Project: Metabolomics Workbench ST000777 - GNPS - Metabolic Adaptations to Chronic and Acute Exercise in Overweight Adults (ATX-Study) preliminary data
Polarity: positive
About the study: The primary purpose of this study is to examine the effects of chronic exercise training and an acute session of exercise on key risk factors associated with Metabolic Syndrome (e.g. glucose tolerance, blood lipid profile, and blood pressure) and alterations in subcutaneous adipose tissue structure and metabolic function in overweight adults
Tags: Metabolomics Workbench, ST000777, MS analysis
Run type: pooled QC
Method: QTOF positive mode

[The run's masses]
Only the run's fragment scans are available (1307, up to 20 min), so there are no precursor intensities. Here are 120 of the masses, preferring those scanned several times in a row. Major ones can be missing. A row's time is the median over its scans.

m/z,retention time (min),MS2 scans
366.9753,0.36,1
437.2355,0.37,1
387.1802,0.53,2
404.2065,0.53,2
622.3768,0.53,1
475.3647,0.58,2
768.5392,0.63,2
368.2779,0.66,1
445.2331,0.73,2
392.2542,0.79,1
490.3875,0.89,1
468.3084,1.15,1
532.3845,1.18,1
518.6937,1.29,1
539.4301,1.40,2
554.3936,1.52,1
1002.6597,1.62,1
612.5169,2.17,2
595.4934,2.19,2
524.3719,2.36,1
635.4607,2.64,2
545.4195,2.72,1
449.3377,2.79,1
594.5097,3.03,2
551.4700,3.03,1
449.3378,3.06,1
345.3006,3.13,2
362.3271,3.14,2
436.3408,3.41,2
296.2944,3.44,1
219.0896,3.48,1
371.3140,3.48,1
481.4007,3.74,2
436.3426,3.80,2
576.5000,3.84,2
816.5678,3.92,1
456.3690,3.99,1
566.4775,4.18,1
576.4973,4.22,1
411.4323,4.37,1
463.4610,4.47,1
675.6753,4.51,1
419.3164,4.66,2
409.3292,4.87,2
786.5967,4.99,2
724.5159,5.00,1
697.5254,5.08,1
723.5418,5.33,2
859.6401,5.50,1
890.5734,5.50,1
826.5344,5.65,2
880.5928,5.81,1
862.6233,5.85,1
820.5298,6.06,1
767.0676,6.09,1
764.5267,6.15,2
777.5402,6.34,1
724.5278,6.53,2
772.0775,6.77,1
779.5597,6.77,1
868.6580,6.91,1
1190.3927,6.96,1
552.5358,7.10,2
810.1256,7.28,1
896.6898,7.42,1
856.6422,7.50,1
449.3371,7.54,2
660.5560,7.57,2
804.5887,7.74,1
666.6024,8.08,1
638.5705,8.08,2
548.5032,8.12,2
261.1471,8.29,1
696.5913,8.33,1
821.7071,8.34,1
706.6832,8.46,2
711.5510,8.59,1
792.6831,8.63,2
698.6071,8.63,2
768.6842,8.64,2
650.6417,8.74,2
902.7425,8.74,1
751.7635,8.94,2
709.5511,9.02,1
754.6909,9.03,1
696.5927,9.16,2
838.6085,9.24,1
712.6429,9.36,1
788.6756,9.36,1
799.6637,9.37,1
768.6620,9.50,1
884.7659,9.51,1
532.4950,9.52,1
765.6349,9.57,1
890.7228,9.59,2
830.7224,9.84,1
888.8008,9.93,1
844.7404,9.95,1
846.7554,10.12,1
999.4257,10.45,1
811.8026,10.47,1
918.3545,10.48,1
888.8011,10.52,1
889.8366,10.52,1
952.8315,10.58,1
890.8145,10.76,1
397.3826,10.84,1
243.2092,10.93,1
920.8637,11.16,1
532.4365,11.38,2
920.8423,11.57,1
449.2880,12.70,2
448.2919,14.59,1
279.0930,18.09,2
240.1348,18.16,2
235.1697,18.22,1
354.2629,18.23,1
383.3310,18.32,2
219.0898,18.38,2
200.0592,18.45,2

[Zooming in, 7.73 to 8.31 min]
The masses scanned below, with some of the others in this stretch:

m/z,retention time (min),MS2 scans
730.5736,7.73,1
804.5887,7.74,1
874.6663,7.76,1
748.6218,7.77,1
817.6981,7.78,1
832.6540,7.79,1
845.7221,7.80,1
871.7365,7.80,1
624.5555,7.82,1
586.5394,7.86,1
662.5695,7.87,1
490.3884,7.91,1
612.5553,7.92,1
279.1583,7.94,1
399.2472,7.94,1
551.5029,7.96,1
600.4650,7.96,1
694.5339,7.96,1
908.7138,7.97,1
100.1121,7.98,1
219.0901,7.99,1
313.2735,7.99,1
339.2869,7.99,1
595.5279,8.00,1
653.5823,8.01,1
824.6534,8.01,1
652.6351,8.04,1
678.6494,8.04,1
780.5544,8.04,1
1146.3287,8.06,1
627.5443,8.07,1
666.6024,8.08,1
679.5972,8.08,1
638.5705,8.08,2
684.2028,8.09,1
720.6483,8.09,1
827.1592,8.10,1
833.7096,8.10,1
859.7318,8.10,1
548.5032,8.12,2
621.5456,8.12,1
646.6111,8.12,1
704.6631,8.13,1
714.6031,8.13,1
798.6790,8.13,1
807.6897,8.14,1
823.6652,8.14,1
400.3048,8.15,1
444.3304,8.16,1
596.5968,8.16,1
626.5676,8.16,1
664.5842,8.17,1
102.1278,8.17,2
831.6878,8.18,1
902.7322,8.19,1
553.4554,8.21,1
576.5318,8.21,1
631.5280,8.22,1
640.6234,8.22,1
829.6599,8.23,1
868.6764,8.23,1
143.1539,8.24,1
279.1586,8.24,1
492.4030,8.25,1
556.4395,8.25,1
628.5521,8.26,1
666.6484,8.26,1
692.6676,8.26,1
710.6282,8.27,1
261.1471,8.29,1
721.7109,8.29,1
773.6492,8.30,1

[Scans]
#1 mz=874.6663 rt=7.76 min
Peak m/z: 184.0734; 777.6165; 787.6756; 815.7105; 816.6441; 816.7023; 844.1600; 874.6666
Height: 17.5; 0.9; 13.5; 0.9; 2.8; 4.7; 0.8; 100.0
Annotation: Lipid: PC O-44:7 (C52H92NO7P, [M+H]+).
Peak assignments: 874.6666 C52H93NO7P+ (precursor); 816.6441 C50H89O6P+•; 787.6756 C50H92O4P+ (loss of C2HNO3); 777.6165 C47H86O6P+ (loss of C5H7NO); 184.0734 C5H15NO4P+

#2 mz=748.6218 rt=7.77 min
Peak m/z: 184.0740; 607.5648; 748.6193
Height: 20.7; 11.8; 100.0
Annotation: Ion C42H87NO7P+, likely [M+H]+ of C42H86NO7P; structure open.
Peak assignments: 748.6193 C42H87NO7P+ (precursor); 607.5648 C39H75O4+; 184.0740 C5H15NO4P+

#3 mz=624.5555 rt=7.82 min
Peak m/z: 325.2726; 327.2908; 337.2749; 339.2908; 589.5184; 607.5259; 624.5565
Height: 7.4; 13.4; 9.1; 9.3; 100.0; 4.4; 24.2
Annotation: Best ion formula, uncertain: C38H74NO5+.
Peak assignments: 624.5565 C38H74NO5+ (precursor); 589.5184 C38H69O4+ (loss of H2O + NH3); 339.2908 C21H39O3+; 337.2749 C21H37O3+; 327.2908 C20H39O3+

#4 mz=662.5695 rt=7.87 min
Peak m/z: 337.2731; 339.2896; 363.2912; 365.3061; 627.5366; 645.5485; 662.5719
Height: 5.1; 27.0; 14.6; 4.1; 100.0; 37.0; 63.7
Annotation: Lipid: DG 18:1_20:3 (C41H72O5, [M+NH4]+).
Peak assignments: 662.5719 C41H76NO5+ (precursor); 645.5485 C41H73O5+ (loss of NH3); 627.5366 C41H71O4+ (loss of H2O + NH3); 365.3061 C23H41O3+; 363.2912 C23H39O3+; 339.2896 C21H39O3+; 337.2731 C21H37O3+

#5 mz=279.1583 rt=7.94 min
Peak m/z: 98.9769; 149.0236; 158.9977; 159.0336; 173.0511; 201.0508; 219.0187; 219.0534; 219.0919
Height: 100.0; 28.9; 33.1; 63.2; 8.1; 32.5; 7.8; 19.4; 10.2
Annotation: Probably not a sample metabolite as such: calcium adduct ion, CaC10H27N2O4+.

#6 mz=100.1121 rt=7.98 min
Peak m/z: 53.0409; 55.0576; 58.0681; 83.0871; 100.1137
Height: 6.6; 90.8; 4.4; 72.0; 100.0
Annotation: Best ion formula, uncertain: C6H14N+. This scan alone may not settle the call.

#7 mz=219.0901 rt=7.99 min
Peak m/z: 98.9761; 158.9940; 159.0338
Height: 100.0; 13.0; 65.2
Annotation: Reads as metal adduct ion.

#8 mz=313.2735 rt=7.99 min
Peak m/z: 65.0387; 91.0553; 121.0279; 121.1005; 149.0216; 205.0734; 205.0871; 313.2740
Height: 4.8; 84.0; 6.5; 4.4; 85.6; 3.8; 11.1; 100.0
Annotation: Composition C19H37O3+; not identified further. This scan alone may not settle the call.

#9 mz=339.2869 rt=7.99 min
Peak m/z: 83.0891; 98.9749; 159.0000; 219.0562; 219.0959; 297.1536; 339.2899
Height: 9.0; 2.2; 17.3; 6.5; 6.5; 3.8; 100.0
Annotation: Composition C21H39O3+; not identified further. May be an in-source fragment.

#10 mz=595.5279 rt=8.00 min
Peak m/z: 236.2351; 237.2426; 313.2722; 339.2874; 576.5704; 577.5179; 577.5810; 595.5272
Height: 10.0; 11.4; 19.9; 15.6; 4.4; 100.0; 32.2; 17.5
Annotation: Ion C37H71O5+, likely [M+H]+ of C37H70O5; structure open. Likely class: Glycerolipids.
Peak assignments: 595.5272 C37H71O5+ (precursor); 577.5179 C37H69O4+ (loss of H2O)

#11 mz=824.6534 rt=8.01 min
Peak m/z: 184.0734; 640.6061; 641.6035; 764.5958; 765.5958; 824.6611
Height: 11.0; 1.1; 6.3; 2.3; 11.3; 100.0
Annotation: ether phosphatidylcholine; PC O-40:4; C48H90NO7P; [M+H]+.
Peak assignments: 824.6611 C48H91NO7P+ (precursor); 764.5958 C45H83NO6P+ (loss of C3H8O); 640.6061 C43H78NO2+; 184.0734 C5H15NO4P+

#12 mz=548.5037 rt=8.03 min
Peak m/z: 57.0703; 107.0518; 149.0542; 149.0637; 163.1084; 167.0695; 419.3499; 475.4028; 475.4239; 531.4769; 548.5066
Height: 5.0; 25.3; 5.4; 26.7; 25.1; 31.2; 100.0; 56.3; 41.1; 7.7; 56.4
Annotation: Best ion formula, uncertain: C35H66NO3+. The call may need more than this one scan.

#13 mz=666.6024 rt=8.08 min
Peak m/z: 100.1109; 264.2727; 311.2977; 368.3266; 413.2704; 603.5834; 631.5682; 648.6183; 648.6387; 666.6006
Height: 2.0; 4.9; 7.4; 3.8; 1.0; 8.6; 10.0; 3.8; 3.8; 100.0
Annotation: Ion C41H80NO5+, likely [M+NH4]+ of C41H76O5; structure open.

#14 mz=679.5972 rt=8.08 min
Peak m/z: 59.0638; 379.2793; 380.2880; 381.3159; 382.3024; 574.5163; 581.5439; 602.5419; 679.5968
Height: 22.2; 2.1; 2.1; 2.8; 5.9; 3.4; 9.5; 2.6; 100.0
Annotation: Best ion formula, uncertain: C41H79N2O5+. Another ion of the same compound would help confirm this.

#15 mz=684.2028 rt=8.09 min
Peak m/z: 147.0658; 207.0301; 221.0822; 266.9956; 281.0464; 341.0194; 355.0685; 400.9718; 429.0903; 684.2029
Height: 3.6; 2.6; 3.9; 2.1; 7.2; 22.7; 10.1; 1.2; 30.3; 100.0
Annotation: Reads as siloxane background ion.

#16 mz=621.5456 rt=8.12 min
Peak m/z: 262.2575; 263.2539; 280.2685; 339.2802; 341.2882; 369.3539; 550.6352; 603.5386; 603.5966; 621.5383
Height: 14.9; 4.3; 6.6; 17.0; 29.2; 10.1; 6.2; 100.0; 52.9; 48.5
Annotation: Best ion formula, uncertain: C39H73O5+.

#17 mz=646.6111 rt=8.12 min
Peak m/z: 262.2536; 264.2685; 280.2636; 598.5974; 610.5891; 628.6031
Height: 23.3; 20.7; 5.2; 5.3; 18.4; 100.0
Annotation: Ion C42H80NO3+, likely [M+H]+ of C42H79NO3; structure open.
Peak assignments: 628.6031 C42H78NO2+ (loss of H2O); 598.5974 C41H76NO+ (loss of CH4O2); 280.2636 C18H34NO+; 264.2685 C18H34N+; 262.2536 C18H32N+

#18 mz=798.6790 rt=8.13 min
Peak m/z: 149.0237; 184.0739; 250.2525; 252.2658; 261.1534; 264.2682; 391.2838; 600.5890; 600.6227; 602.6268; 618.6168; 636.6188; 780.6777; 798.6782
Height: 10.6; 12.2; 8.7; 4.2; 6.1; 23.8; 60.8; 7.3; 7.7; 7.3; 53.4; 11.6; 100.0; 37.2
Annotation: Ion C47H92NO8+, likely [M+H]+ of C47H91NO8; structure open.
Peak assignments: 798.6782 C47H92NO8+ (precursor); 780.6777 C47H90NO7+ (loss of H2O); 636.6188 C45H80O+•; 618.6168 C41H80NO2+; 602.6268 C41H80NO+; 391.2838 C24H39O4+; 264.2682 C18H34N+; 250.2525 C17H32N+; 149.0237 C8H5O3+

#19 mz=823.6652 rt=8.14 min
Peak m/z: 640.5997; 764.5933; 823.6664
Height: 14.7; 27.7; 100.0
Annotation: [M+Na]+ of SM 41:1;O2, C46H93N2O6P.
Peak assignments: 823.6664 C46H93N2NaO6P+ (precursor); 764.5933 C43H84NNaO6P+ (loss of C3H9N)

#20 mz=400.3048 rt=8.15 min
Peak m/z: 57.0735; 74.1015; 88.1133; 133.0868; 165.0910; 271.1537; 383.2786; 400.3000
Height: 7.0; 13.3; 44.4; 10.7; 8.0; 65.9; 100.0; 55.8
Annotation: Mass differences fit NH3 to 383.2786. Low-mass fragments fit 133.0868 C6H13O3+. No confident formula. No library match.

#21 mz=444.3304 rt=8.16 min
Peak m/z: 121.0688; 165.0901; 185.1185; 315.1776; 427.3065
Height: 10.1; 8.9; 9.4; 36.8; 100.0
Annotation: [M+NH4]+ of C24H42O6; best candidate, uncertain: CC(C)(C)CC(C)(C)c1ccc(OCCOCCOCCOCCOCCO)cc1. This scan alone may not settle the call.
Peak assignments: 427.3065 C24H43O6+ (loss of NH3); 185.1185 C10H17O3+
Possible structures for C24H42O6 [M+NH4]+ (probability): CC(C)(C)CC(C)(C)c1ccc(OCCOCCOCCOCCOCCO)cc1, p=0.65; CCCCCC(C)(C)c1ccc(OCCOCCOCCOCCOCCO)cc1, p=0.03; none of these, p=0.32

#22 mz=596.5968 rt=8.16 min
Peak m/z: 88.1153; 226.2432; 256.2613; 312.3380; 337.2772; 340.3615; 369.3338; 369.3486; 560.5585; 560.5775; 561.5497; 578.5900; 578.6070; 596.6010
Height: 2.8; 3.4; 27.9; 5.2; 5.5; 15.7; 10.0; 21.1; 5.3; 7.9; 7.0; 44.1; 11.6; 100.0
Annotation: Mass differences fit H2O to 578.5900, 2 H2O to 560.5775. No confident formula. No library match.

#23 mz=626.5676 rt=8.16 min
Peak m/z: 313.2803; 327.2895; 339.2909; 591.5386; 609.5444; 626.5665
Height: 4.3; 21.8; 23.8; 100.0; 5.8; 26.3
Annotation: Ion C38H76NO5+, likely [M+NH4]+ of C38H72O5; structure open. Likely class: Glycerolipids.
Peak assignments: 626.5665 C38H76NO5+ (precursor); 609.5444 C38H73O5+ (loss of NH3); 591.5386 C38H71O4+ (loss of H2O + NH3); 339.2909 C21H39O3+; 327.2895 C20H39O3+

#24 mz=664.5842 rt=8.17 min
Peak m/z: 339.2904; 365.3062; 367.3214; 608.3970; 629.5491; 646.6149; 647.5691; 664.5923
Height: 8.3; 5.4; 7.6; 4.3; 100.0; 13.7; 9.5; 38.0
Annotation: Ion C41H78NO5+, likely [M+NH4]+ of C41H74O5; structure open.
Peak assignments: 664.5923 C41H78NO5+ (precursor); 629.5491 C41H73O4+ (loss of H2O + NH3); 367.3214 C23H43O3+; 365.3062 C23H41O3+; 339.2904 C21H39O3+

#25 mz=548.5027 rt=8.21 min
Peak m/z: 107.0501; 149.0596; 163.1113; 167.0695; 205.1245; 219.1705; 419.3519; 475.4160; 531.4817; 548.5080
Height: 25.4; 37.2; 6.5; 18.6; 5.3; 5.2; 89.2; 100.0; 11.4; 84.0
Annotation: [M+NH4]+ of C35H62O3; probably Irganox 1076, CCCCCCCCCCCCCCCCCCOC(=O)CCc1cc(C(C)(C)C)c(O)c(C(C)(C)C)c1 or a near isomer. Likely class: Fatty Acyls.
Peak assignments: 548.5080 C35H66NO3+ (precursor); 531.4817 C35H63O3+ (loss of NH3); 475.4160 C31H55O3+ (loss of C4H11N); 419.3519 C27H47O3+; 163.1113 C11H15O+; 149.0596 C9H9O2+; 107.0501 C7H7O+
Possible structures for C35H62O3 [M+NH4]+ (probability): Irganox 1076, CCCCCCCCCCCCCCCCCCOC(=O)CCc1cc(C(C)(C)C)c(O)c(C(C)(C)C)c1, p=0.43; octadecyl 3-(2,3-ditert-butyl-4-hydroxyphenyl)propanoate, CCCCCCCCCCCCCCCCCCOC(=O)CCc1ccc(O)c(C(C)(C)C)c1C(C)(C)C, p=0.03; none of these, p=0.54

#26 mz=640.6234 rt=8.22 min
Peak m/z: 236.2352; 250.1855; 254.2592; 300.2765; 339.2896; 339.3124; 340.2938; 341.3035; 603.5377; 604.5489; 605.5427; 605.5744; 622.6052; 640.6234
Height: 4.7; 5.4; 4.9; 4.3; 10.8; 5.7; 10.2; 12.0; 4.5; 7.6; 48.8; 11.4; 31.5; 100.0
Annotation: Best ion formula, uncertain: C40H82NO4+.

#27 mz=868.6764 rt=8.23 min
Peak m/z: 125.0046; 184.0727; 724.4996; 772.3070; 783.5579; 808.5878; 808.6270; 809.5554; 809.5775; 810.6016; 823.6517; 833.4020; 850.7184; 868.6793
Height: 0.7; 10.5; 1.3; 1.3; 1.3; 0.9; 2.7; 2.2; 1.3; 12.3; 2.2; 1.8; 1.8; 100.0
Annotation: Level 3: PC 42:3 | C50H94NO8P | [M+H]+.
Peak assignments: 868.6793 C50H95NO8P+ (precursor); 823.6517 C48H90NO7P+•; 810.6016 C46H85NO8P+ (loss of C4H10); 808.6270 C47H87NO7P+ (loss of C3H8O)

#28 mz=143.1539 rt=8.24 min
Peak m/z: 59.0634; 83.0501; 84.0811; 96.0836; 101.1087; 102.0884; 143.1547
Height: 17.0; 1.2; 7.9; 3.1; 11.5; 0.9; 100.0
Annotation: Best ion formula, uncertain: C8H19N2+. Another ion of the same compound would help confirm this.

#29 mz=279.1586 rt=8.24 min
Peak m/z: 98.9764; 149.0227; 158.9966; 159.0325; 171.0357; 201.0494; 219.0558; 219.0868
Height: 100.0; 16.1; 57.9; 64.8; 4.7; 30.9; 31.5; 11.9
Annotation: Probably not a sample metabolite as such: calcium adduct ion, CaC10H27N2O4+.

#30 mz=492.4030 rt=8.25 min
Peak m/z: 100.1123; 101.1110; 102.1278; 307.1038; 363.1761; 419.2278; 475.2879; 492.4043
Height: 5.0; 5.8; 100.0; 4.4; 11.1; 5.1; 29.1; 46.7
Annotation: Low-mass fragments fit 102.1278 C6H16N+, 100.1123 C6H14N+. Candidate ion formulas, none certain: C30H54NO4+ 0.26. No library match.

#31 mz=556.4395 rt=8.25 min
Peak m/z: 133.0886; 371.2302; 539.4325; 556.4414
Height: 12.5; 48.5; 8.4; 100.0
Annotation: Composition C28H62NO9+; not identified further.
Peak assignments: 556.4414 C28H62NO9+ (precursor); 371.2302 C16H35O9+

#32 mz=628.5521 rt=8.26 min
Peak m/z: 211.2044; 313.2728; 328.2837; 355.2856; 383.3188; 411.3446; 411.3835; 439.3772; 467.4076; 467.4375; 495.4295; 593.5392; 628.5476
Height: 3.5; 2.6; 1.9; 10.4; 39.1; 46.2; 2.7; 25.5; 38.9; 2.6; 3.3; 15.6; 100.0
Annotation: Precursor ion composition C37H74NO6+; no structure assigned.
Peak assignments: 628.5476 C37H74NO6+ (precursor); 439.3772 C27H51O4+; 411.3835 C26H51O3+; 383.3188 C23H43O4+; 355.2856 C21H39O4+; 328.2837 C19H38NO3+; 313.2728 C19H37O3+

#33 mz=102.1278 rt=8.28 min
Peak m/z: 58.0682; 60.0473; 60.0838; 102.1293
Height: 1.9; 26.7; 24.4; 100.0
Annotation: Best ion formula, uncertain: C6H16N+.

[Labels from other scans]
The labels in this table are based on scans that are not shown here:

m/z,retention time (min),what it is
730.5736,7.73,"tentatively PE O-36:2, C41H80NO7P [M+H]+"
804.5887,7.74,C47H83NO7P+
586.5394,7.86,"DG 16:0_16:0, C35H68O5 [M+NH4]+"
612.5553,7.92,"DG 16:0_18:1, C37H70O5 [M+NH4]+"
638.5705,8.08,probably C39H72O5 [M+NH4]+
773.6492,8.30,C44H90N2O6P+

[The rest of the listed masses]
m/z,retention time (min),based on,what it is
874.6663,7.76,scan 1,"PC O-44:7, C52H92NO7P [M+H]+"
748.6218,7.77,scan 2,probably C42H86NO7P [M+H]+
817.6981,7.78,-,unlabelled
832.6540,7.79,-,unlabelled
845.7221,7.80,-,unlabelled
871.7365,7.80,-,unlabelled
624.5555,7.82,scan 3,tentatively C38H74NO5+
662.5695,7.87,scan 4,"DG 18:1_20:3, C41H72O5 [M+NH4]+"
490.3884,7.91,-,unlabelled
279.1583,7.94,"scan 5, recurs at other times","probably a calcium adduct ion (perhaps background, or a peak's tail)"
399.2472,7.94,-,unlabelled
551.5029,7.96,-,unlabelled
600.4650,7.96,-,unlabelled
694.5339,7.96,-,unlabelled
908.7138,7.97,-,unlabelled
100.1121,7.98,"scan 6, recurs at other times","tentatively C6H14N+ (perhaps background, or a peak's tail)"
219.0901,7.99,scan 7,probably a metal adduct ion
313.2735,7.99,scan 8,probably C19H37O3+
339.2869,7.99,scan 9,probably C21H39O3+
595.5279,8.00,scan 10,probably C37H70O5 [M+H]+
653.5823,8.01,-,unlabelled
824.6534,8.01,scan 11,"PC O-40:4, C48H90NO7P [M+H]+"
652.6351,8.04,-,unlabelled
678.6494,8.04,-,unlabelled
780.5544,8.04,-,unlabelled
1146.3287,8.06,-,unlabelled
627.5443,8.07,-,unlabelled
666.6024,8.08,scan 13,probably C41H76O5 [M+NH4]+
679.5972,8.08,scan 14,tentatively C41H79N2O5+
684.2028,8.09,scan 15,probably a siloxane background ion
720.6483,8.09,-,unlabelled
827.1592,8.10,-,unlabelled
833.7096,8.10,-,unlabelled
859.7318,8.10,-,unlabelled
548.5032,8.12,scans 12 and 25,"likely Irganox 1076 or an isomer, C35H62O3 [M+NH4]+, usually a lab contaminant"
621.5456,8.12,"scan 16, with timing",probably [M+H]+ of the molecule that gives 638.5705 (C39H72O5)
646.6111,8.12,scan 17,probably C42H79NO3 [M+H]+
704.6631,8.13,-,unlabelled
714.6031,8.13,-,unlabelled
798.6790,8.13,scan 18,probably C47H91NO8 [M+H]+
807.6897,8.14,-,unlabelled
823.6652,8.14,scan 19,"SM 41:1;O2, C46H93N2O6P [M+Na]+"
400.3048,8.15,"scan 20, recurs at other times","unlabelled (perhaps background, or a peak's tail)"
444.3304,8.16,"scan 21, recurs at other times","tentatively CC(C)(C)CC(C)(C)c1ccc(OCCOCCOCCOCCOCCO)cc1, C24H42O6 [M+NH4]+, usually a lab contaminant (perhaps background, or a peak's tail)"
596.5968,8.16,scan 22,unlabelled
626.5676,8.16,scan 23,probably C38H72O5 [M+NH4]+
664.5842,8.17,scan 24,probably C41H74O5 [M+NH4]+
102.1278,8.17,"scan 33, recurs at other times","tentatively C6H16N+ (perhaps background, or a peak's tail)"
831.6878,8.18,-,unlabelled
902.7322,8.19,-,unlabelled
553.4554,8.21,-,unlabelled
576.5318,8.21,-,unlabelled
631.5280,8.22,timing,probably [M+Na]+ of the molecule that gives 626.5676 (C38H72O5)
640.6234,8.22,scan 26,tentatively C40H82NO4+
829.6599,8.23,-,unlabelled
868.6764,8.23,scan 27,"PC 42:3, C50H94NO8P [M+H]+"
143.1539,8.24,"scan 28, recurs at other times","tentatively C8H19N2+ (perhaps background, or a peak's tail)"
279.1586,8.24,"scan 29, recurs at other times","probably a calcium adduct ion (perhaps background, or a peak's tail)"
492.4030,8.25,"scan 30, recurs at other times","unlabelled (perhaps background, or a peak's tail)"
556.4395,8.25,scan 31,C28H62NO9+
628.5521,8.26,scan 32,C37H74NO6+
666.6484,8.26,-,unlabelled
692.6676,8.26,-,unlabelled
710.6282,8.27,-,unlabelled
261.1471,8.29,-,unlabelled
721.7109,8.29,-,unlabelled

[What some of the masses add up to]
- At 8.08 min, 2 masses probably come from one molecule, C39H72O5: 638.5705 [M+NH4]+ and 621.5456 [M+H]+.
- At 8.16 min, 2 masses probably come from one molecule, C38H72O5: 626.5676 [M+NH4]+ and 631.5280 [M+Na]+.